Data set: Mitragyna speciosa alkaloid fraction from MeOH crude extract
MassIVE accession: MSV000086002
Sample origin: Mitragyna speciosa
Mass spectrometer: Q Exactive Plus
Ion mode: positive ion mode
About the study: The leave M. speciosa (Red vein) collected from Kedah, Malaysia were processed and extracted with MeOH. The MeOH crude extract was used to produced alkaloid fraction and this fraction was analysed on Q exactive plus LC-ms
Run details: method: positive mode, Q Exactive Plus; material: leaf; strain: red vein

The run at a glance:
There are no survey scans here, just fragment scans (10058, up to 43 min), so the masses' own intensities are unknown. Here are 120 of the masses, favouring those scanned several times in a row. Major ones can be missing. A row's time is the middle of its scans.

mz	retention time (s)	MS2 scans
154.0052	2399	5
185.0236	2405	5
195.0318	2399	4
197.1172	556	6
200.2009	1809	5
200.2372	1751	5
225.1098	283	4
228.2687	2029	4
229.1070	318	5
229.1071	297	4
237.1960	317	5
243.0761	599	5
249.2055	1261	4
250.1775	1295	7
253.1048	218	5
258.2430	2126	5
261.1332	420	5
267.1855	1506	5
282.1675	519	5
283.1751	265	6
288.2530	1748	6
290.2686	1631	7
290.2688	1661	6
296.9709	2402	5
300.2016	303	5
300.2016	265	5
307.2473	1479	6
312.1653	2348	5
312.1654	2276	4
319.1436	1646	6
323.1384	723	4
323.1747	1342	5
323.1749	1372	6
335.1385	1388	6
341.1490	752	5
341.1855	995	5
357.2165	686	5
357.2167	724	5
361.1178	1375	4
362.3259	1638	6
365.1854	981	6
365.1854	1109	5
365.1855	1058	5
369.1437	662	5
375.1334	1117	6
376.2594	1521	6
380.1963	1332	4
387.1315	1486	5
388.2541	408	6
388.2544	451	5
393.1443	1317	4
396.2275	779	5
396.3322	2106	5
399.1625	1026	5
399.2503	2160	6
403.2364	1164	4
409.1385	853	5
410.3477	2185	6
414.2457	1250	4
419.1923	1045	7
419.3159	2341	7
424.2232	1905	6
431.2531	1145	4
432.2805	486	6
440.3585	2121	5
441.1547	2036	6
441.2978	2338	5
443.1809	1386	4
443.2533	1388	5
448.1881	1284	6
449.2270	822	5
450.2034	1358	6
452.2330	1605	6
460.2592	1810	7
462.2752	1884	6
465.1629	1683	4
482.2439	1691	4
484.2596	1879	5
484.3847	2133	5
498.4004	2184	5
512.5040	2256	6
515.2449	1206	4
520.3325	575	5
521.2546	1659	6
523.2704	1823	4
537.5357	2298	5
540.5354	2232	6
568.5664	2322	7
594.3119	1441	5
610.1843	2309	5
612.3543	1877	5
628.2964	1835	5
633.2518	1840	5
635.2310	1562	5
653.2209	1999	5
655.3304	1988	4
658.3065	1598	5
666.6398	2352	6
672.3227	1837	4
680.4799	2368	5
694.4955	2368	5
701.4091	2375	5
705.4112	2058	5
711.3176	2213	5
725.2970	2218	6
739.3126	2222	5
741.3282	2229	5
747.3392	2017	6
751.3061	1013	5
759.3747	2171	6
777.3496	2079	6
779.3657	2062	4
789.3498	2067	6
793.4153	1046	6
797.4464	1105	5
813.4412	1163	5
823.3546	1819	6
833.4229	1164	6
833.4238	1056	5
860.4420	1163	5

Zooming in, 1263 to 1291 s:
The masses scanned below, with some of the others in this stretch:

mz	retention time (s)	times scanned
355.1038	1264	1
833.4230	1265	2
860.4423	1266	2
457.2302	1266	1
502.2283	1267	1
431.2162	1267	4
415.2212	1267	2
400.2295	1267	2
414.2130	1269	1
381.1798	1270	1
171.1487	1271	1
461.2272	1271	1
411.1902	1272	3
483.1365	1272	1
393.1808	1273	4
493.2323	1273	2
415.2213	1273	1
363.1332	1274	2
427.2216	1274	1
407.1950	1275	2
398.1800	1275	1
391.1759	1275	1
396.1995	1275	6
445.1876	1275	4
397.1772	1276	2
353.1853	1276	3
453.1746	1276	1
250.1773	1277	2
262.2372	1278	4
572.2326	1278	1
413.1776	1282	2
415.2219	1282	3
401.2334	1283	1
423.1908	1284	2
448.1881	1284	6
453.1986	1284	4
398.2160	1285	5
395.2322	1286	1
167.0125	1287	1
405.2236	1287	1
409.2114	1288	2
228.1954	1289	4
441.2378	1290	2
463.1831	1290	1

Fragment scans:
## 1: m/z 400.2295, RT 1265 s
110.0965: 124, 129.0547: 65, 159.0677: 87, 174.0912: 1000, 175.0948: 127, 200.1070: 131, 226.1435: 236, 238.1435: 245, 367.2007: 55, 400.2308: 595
[M+H]+ of C23H30N2O4; best candidate, uncertain: Mitragynine, CCC1CN2CCc3c([nH]c4cccc(OC)c34)C2CC1C(=COC)C(=O)OC. What was isolated is the M+1 isotope of that ion. (p = 0.51)

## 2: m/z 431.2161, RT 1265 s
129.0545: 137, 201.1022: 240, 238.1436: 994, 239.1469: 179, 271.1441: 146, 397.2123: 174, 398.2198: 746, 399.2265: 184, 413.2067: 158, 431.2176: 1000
[M+H]+ of C23H30N2O6; a weak lead is CCC1CN2CCC3(OO)C(=Nc4cccc(OC)c43)C2CC1C(=COC)C(=O)OC or something close to it. (p = 0.51). Likely class: Corynanthean-type alkaloids.
Ranked candidates for C23H30N2O6 [M+H]+: CCC1CN2CCC3(OO)C(=Nc4cccc(OC)c43)C2CC1C(=COC)C(=O)OC, p=0.17 | not listed, p=0.83
Peak formulas, by exact mass: 129.0545: C6H9O3+ | 201.1022: C12H13N2O+ | 238.1436: C13H20NO3+ | 271.1441: C16H19N2O2+ | 413.2067: C23H29N2O5+ (loss of H2O) | 431.2176: C23H31N2O6+ (precursor)

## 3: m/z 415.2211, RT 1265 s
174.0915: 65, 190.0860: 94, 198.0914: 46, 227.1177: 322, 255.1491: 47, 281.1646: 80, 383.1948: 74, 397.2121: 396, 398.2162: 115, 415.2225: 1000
[M+H]+ of C23H30N2O5; a weak lead is 7-Hydroxymitragynine, CCC1CN2CCC3(O)C(=Nc4cccc(OC)c43)C2CC1C(=COC)C(=O)OC or something close to it. (p = 0.66).
Peak formulas, by exact mass: 174.0915: C11H12NO+ | 190.0860: C11H12NO2+ | 198.0914: C13H12NO+ | 227.1177: C14H15N2O+ | 255.1491: C16H19N2O+ | 281.1646: C18H21N2O+ | 383.1948: C22H27N2O4+ (loss of CH4O) | 397.2121: C23H29N2O4+ (loss of H2O) | 415.2225: C23H31N2O5+ (precursor)

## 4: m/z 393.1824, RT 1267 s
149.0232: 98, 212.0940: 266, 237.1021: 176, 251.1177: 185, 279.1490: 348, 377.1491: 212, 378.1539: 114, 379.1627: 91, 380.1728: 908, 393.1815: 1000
Ion formula C23H25N2O4+; adduct and structure open. (p = 0.91).
Peak formulas, by exact mass: 149.0232: C8H5O3+ | 212.0940: C13H12N2O+• | 237.1021: C15H13N2O+ | 251.1177: C16H15N2O+ | 279.1490: C18H19N2O+ | 377.1491: C22H21N2O4+ (loss of CH4) | 380.1728: C22H24N2O4+• | 393.1815: C23H25N2O4+ (precursor)

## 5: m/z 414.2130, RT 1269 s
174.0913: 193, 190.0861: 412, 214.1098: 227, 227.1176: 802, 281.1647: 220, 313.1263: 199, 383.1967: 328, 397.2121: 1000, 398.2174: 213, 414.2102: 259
Best ion formula, uncertain: C21H28N5O4+. (p = 0.59).
Peak formulas, by exact mass: 174.0913: C11H12NO+ | 190.0861: C11H12NO2+ | 214.1098: C11H12N5+ | 227.1176: C14H15N2O+ | 281.1647: C18H21N2O+ | 383.1967: C20H25N5O3+• | 397.2121: C21H27N5O3+• | 414.2102: C21H28N5O4+ (precursor)

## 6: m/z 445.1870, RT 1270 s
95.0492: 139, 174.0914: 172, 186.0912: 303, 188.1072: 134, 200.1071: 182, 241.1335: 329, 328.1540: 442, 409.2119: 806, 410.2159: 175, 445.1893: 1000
Likely formula C24H29ClN2O4 ([M+H]+, ion C24H30ClN2O4+). (p = 0.86).
Peak formulas, by exact mass: 95.0492: C6H7O+ | 174.0914: C11H12NO+ | 186.0912: C12H12NO+ | 188.1072: C12H14NO+ | 200.1071: C13H14NO+ | 241.1335: C15H17N2O+ | 328.1540: C19H22NO4+ | 409.2119: C24H29N2O4+ (loss of HCl) | 445.1893: C24H30ClN2O4+ (precursor)

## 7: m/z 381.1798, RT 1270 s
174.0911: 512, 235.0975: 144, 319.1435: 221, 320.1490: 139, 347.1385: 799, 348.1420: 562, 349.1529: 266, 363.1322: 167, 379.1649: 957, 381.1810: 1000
Best ion formula, uncertain: C22H25N2O4+. Possibly formed in the source.

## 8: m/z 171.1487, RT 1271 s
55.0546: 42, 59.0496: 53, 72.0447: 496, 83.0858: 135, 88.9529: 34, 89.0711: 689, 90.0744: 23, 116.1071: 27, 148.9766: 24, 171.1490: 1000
Likely formula C9H18N2O ([M+H]+, ion C9H19N2O+). (p = 0.89).
Ranked candidates for C9H18N2O [M+H]+: 3-Cyclohexyl-1,1-dimethylurea, CN(C)C(=O)NC1CCCCC1, p=0.14 | not listed, p=0.86
Peak formulas, by exact mass: 55.0546: C4H7+ | 59.0496: C3H7O+ | 72.0447: C3H6NO+ (loss of C6H13N) | 83.0858: C6H11+ (loss of C3H8N2O) | 89.0711: C3H9N2O+ (loss of C6H10) | 171.1490: C9H19N2O+ (precursor)

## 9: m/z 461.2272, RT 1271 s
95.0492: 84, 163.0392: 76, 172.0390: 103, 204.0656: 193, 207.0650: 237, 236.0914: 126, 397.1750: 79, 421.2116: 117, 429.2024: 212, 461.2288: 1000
Candidate ion formulas, none certain: C24H33N2O7+, score 0.34. Neutral losses: CH4O to 429.2024.

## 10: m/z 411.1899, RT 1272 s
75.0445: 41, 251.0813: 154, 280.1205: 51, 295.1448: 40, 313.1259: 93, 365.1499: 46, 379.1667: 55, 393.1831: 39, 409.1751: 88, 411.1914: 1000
Neutral losses: C2H6O to 365.1499. Small ions: 75.0445 C3H7O2+.

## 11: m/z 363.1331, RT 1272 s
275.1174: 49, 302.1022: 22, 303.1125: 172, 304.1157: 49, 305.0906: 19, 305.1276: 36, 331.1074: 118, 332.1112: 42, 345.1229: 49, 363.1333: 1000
Ion formula C21H19N2O4+; adduct and structure open. (p = 0.99).
Peak formulas, by exact mass: 275.1174: C18H15N2O+ (loss of C3H4O3) | 303.1125: C19H15N2O2+ (loss of C2H4O2) | 305.0906: C18H13N2O3+ (loss of C3H6O) | 305.1276: C19H17N2O2+ (loss of C2H2O2) | 331.1074: C20H15N2O3+ (loss of CH4O) | 345.1229: C21H17N2O3+ (loss of H2O) | 363.1333: C21H19N2O4+ (precursor)

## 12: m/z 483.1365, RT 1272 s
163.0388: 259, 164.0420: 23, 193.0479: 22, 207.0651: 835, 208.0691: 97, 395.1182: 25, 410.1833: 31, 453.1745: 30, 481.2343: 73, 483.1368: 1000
Candidate ion formulas, none certain: C22H24N2NaO9+, score 0.18.

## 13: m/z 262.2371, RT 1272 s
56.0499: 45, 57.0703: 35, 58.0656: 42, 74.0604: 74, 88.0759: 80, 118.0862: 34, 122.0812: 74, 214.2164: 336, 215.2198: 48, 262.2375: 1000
Ion formula C14H32NO3+; adduct and structure open. (p = 0.98).
Peak formulas, by exact mass: 56.0499: C3H6N+ | 57.0703: C4H9+ | 58.0656: C3H8N+ | 74.0604: C3H8NO+ | 88.0759: C4H10NO+ | 118.0862: C5H12NO2+ | 122.0812: C4H12NO3+ | 214.2164: C13H28NO+ (loss of CH4O2) | 262.2375: C14H32NO3+ (precursor)

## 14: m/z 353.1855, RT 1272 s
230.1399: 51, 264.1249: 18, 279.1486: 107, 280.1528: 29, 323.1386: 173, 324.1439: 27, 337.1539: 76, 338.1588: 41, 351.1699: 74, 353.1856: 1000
Likely formula C21H24N2O3 ([M+H]+, ion C21H25N2O3+). (p = 0.84).
Peak formulas, by exact mass: 264.1249: C17H16N2O+• | 279.1486: C18H19N2O+ (loss of C3H6O2) | 323.1386: C19H19N2O3+ (loss of C2H6) | 337.1539: C20H21N2O3+ (loss of CH4) | 353.1856: C21H25N2O3+ (precursor)

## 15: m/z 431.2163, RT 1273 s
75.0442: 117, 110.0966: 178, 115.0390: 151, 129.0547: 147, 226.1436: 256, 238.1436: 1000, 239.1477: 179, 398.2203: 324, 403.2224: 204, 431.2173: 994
[M+H]+ of C23H30N2O6; a weak lead is CCC1CN2CCC3(OO)C(=Nc4cccc(OC)c43)C2CC1C(=COC)C(=O)OC or something close to it. (p = 0.51). Likely class: Corynanthean-type alkaloids.
Ranked candidates for C23H30N2O6 [M+H]+: CCC1CN2CCC3(OO)C(=Nc4cccc(OC)c43)C2CC1C(=COC)C(=O)OC, p=0.17 | not listed, p=0.83
Peak formulas, by exact mass: 75.0442: C3H7O2+ | 110.0966: C7H12N+ | 115.0390: C5H7O3+ | 129.0547: C6H9O3+ | 226.1436: C12H20NO3+ | 238.1436: C13H20NO3+ | 403.2224: C22H31N2O5+ (loss of CO) | 431.2173: C23H31N2O6+ (precursor)

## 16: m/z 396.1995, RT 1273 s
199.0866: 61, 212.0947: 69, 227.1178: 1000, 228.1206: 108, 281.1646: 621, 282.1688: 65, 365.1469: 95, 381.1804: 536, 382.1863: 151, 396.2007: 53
Ion formula C23H27N2O4+; adduct and structure open. What was isolated is the M+1 isotope of that ion. (p = 0.93)

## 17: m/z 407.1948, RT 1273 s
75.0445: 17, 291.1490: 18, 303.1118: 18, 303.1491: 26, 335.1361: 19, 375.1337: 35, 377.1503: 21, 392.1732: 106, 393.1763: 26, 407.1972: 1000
Small ions: 75.0445 C3H7O2+.

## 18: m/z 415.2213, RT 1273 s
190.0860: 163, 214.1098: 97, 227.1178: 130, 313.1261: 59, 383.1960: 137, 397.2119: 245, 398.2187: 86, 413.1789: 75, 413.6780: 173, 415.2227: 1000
[M+H]+ of C23H30N2O5; a weak lead is 7-Hydroxymitragynine, CCC1CN2CCC3(O)C(=Nc4cccc(OC)c43)C2CC1C(=COC)C(=O)OC or something close to it. (p = 0.62).
Peak formulas, by exact mass: 190.0860: C11H12NO2+ | 214.1098: C13H14N2O+• | 227.1178: C14H15N2O+ | 383.1960: C22H27N2O4+ (loss of CH4O) | 397.2119: C23H29N2O4+ (loss of H2O) | 398.2187: C23H30N2O4+• | 415.2227: C23H31N2O5+ (precursor)

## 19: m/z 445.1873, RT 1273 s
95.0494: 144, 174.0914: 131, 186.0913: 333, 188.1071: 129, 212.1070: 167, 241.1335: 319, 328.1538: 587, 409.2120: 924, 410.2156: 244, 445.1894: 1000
Likely formula C24H29ClN2O4 ([M+H]+, ion C24H30ClN2O4+). (p = 0.87).
Peak formulas, by exact mass: 95.0494: C6H7O+ | 174.0914: C11H12NO+ | 186.0913: C12H12NO+ | 188.1071: C12H14NO+ | 212.1070: C14H14NO+ | 241.1335: C15H17N2O+ | 328.1538: C19H22NO4+ | 409.2120: C24H29N2O4+ (loss of HCl) | 445.1894: C24H30ClN2O4+ (precursor)

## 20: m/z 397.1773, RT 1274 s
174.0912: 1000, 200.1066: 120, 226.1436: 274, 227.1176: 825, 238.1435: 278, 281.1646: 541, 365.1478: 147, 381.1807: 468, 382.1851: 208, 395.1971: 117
Candidate ion formulas, none certain: C22H25N2O5+, score 0.10.

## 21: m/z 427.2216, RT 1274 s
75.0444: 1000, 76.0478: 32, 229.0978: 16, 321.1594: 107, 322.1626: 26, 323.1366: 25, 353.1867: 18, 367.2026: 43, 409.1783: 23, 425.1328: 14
Candidate ion formulas, none certain: C24H31N2O5+, score 0.21. Small ions: 75.0444 C3H7O2+.

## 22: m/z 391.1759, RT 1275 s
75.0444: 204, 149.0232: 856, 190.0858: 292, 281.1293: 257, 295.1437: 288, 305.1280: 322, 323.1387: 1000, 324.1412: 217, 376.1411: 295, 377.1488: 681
Best ion formula, uncertain: C21H27O7+. Possibly formed in the source. Much of the strong signal is not assigned to this ion.

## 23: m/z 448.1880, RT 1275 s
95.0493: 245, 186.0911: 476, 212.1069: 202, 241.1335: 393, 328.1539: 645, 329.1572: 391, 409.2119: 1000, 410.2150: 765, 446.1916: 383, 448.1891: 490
Unknown.

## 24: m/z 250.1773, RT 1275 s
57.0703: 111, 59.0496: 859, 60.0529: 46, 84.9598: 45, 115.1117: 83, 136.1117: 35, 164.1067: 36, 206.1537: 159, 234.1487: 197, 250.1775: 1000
Small ions: 59.0496 C3H7O+, 57.0703 C4H9+.

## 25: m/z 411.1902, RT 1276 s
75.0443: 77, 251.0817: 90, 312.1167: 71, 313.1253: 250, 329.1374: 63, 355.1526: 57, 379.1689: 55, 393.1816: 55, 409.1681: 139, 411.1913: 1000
Best ion formula, uncertain: C23H27N2O5+. Another ion of the same compound would help confirm this. (p = 0.54).
Peak formulas, by exact mass: 75.0443: C3H7O2+ | 251.0817: C15H11N2O2+ | 329.1374: C19H21O5+ (loss of C4H6N2) | 355.1526: C21H23O5+ (loss of C2H4N2) | 393.1816: C23H25N2O4+ (loss of H2O) | 411.1913: C23H27N2O5+ (precursor)

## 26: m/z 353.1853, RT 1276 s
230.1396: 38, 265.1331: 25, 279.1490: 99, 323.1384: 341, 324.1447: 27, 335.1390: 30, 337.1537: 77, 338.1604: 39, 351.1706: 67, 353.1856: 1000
Likely formula C21H24N2O3 ([M+H]+, ion C21H25N2O3+). (p = 0.85).
Peak formulas, by exact mass: 265.1331: C17H17N2O+ (loss of C4H8O2) | 279.1490: C18H19N2O+ (loss of C3H6O2) | 323.1384: C19H19N2O3+ (loss of C2H6) | 337.1537: C20H21N2O3+ (loss of CH4) | 353.1856: C21H25N2O3+ (precursor)

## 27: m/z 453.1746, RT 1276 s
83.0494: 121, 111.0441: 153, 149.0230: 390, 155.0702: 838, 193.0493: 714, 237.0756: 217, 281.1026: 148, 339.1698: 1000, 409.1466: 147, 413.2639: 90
Likely formula C22H28O10 ([M+H]+, ion C22H29O10+). (p = 0.76). Likely class: Carboxylic acids and derivatives.
Peak formulas, by exact mass: 83.0494: C5H7O+ | 111.0441: C6H7O2+ | 149.0230: C8H5O3+ | 155.0702: C8H11O3+ | 193.0493: C10H9O4+ | 237.0756: C12H13O5+ | 281.1026: C14H17O6+

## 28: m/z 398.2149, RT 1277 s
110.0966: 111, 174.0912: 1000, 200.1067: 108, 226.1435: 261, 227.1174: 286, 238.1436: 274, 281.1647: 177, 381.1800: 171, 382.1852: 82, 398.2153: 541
Likely formula C23H28N2O4 ([M+H]+, ion C23H29N2O4+). What was isolated is the M+1 isotope of that ion. (p = 0.86)

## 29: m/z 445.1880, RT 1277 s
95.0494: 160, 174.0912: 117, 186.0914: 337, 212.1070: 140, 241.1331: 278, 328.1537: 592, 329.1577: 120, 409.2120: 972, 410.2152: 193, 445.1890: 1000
Likely formula C24H29ClN2O4 ([M+H]+, ion C24H30ClN2O4+). (p = 0.87).
Peak formulas, by exact mass: 95.0494: C6H7O+ | 174.0912: C11H12NO+ | 186.0914: C12H12NO+ | 212.1070: C14H14NO+ | 241.1331: C15H17N2O+ | 328.1537: C19H22NO4+ | 409.2120: C24H29N2O4+ (loss of HCl) | 445.1890: C24H30ClN2O4+ (precursor)

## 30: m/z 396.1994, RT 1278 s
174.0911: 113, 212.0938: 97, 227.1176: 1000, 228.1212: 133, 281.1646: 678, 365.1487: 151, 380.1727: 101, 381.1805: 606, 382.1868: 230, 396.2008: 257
Likely formula C23H26N2O4 ([M+H]+, ion C23H27N2O4+). What was isolated is the M+1 isotope of that ion. (p = 0.81)

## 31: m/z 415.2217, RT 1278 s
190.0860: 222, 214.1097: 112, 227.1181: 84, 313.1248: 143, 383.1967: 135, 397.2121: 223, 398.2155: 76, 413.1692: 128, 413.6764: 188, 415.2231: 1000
[M+H]+ of C23H30N2O5; a weak lead is 7-Hydroxymitragynine, CCC1CN2CCC3(O)C(=Nc4cccc(OC)c43)C2CC1C(=COC)C(=O)OC or something close to it. (p = 0.63).
Peak formulas, by exact mass: 190.0860: C11H12NO2+ | 214.1097: C13H14N2O+• | 227.1181: C14H15N2O+ | 383.1967: C22H27N2O4+ (loss of CH4O) | 397.2121: C23H29N2O4+ (loss of H2O) | 415.2231: C23H31N2O5+ (precursor)

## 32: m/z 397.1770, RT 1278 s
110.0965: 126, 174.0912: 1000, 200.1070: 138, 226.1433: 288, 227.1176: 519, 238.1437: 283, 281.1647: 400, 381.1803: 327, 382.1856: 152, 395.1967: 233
Candidate ion formulas, none certain: C22H25N2O5+, score 0.11. Small ions: 110.0965 C7H12N+.

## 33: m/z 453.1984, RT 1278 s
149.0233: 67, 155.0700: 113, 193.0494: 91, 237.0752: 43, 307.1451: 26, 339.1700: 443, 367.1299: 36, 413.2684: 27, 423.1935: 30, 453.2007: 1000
Likely formula C23H30N2O6 ([M+Na]+, ion C23H30N2NaO6+). Another ion of the same compound would help confirm this. (p = 0.92).
Peak formulas, by exact mass: 149.0233: C8H5O3+ | 155.0700: C8H11O3+ | 193.0494: C10H9O4+ | 237.0752: C12H13O5+ | 453.2007: C23H30N2NaO6+ (precursor)

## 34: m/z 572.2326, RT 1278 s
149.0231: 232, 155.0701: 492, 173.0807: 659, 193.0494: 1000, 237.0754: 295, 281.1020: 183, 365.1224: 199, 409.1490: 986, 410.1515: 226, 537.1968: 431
Likely formula C26H34O13 ([M+NH4]+, ion C26H38NO13+). (p = 0.96). Likely class: Carboxylic acids and derivatives.
Peak formulas, by exact mass: 149.0231: C8H5O3+ | 155.0701: C8H11O3+ | 173.0807: C8H13O4+ | 193.0494: C10H9O4+ | 237.0754: C12H13O5+ | 281.1020: C14H17O6+ | 365.1224: C18H21O8+ | 409.1490: C20H25O9+ | 537.1968: C26H33O12+ (loss of H2O + NH3)

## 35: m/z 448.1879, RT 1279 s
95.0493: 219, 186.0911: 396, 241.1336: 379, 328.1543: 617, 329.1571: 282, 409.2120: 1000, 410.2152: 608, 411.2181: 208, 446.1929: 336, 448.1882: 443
Unknown.

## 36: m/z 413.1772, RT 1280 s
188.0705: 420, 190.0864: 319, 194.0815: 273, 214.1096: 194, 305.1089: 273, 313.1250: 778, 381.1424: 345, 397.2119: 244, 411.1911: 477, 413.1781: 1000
No confident match or formula.

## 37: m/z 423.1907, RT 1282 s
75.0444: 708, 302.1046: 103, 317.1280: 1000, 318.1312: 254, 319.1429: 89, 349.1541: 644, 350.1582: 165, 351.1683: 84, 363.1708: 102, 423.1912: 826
Best ion formula, uncertain: C24H27N2O5+. (p = 0.71).
Peak formulas, by exact mass: 75.0444: C3H7O2+ | 302.1046: C19H14N2O2+• | 317.1280: C20H17N2O2+ | 319.1429: C20H19N2O2+ | 349.1541: C21H21N2O3+ (loss of C3H6O2) | 363.1708: C22H23N2O3+ (loss of C2H4O2) | 423.1912: C24H27N2O5+ (precursor)

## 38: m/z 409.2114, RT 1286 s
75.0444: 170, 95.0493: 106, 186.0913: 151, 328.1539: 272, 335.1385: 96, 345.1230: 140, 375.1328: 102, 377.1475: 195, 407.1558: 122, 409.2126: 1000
Best ion formula, uncertain: C24H29N2O4+. (p = 0.82).
Peak formulas, by exact mass: 75.0444: C3H7O2+ | 95.0493: C6H7O+ | 186.0913: C12H12NO+ | 328.1539: C19H22NO4+ (loss of C5H7N) | 335.1385: C20H19N2O3+ (loss of C4H10O) | 409.2126: C24H29N2O4+ (precursor)

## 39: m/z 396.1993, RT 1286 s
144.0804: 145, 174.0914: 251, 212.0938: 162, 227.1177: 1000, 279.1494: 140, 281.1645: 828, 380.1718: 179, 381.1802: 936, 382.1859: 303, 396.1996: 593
Likely formula C23H26N2O4 ([M+H]+, ion C23H27N2O4+). What was isolated is the M+1 isotope of that ion. (p = 0.81)

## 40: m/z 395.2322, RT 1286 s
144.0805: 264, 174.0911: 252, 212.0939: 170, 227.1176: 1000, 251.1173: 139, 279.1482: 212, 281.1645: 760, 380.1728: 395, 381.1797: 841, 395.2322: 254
Best ion formula, uncertain: C24H31N2O3+. (p = 0.54).
Peak formulas, by exact mass: 144.0805: C10H10N+ | 174.0911: C11H12NO+ | 212.0939: C13H12N2O+• | 227.1176: C14H15N2O+ | 251.1173: C16H15N2O+ | 279.1482: C18H19N2O+ | 281.1645: C18H21N2O+ | 395.2322: C24H31N2O3+ (precursor)

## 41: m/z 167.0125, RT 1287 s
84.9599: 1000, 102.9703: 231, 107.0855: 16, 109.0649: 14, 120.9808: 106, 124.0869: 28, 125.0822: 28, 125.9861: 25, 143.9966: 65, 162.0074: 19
Likely inorganic or metal-containing ion. (p = 0.80)

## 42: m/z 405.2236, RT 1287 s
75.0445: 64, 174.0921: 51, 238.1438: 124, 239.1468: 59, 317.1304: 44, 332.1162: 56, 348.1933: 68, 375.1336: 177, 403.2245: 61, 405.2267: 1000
Small ions: 75.0445 C3H7O2+.

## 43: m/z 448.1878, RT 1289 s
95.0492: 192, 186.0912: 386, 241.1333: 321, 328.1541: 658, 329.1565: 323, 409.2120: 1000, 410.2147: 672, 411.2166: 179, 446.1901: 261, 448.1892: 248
Unknown.

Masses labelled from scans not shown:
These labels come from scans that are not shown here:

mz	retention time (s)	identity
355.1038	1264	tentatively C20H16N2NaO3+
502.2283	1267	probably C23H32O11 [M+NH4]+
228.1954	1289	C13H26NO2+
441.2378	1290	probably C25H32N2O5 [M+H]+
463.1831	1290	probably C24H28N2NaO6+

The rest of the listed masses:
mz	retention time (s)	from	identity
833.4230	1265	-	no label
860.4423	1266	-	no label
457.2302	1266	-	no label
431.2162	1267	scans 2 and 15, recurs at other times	tentatively CCC1CN2CCC3(OO)C(=Nc4cccc(OC)c43)C2CC1C(=COC)C(=O)OC or an isomer, C23H30N2O6 [M+H]+ (perhaps background, or a peak's tail)
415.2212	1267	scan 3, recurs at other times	tentatively 7-Hydroxymitragynine or an isomer, C23H30N2O5 [M+H]+ (perhaps background, or a peak's tail)
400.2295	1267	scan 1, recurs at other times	perhaps an isotope peak of C23H31N2O4+ (perhaps background, or a peak's tail)
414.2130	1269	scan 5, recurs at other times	tentatively C21H28N5O4+ (perhaps background, or a peak's tail)
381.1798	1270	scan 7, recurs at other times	tentatively C22H25N2O4+ (perhaps background, or a peak's tail)
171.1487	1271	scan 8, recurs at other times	probably C9H18N2O [M+H]+ (perhaps background, or a peak's tail)
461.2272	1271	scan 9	no label
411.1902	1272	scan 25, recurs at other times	tentatively C23H27N2O5+ (perhaps background, or a peak's tail)
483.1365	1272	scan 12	no label
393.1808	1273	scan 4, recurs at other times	C23H25N2O4+ (perhaps background, or a peak's tail)
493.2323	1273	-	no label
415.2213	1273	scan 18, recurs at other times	tentatively 7-Hydroxymitragynine or an isomer, C23H30N2O5 [M+H]+ (perhaps background, or a peak's tail)
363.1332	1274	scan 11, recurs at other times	C21H19N2O4+ (perhaps background, or a peak's tail)
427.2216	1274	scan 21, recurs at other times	no label (perhaps background, or a peak's tail)
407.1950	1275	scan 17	no label
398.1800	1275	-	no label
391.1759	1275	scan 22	tentatively C21H27O7+ (the spectrum may be mixed)
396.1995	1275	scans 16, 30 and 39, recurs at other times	perhaps an isotope peak of C23H27N2O4+ (perhaps background, or a peak's tail)
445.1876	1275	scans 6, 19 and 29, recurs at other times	probably C24H29ClN2O4 [M+H]+ (perhaps background, or a peak's tail)
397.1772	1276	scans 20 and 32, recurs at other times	no label (perhaps background, or a peak's tail)
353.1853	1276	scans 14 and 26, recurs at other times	probably C21H24N2O3 [M+H]+ (perhaps background, or a peak's tail)
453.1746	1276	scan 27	probably C22H28O10 [M+H]+
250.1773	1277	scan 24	no label
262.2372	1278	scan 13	C14H32NO3+
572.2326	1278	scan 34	probably C26H34O13 [M+NH4]+
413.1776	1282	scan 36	no label
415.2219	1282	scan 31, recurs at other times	tentatively 7-Hydroxymitragynine or an isomer, C23H30N2O5 [M+H]+ (perhaps background, or a peak's tail)
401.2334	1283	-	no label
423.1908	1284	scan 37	tentatively C24H27N2O5+
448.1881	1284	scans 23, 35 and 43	no label
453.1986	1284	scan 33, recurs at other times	probably C23H30N2O6 [M+Na]+ (perhaps background, or a peak's tail)
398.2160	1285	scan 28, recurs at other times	perhaps an isotope peak of C23H29N2O4+ (perhaps background, or a peak's tail)
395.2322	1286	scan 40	tentatively C24H31N2O3+
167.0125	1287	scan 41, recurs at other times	probably an inorganic or metal-containing ion (perhaps background, or a peak's tail)
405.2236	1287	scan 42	no label
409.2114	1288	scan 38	tentatively C24H29N2O4+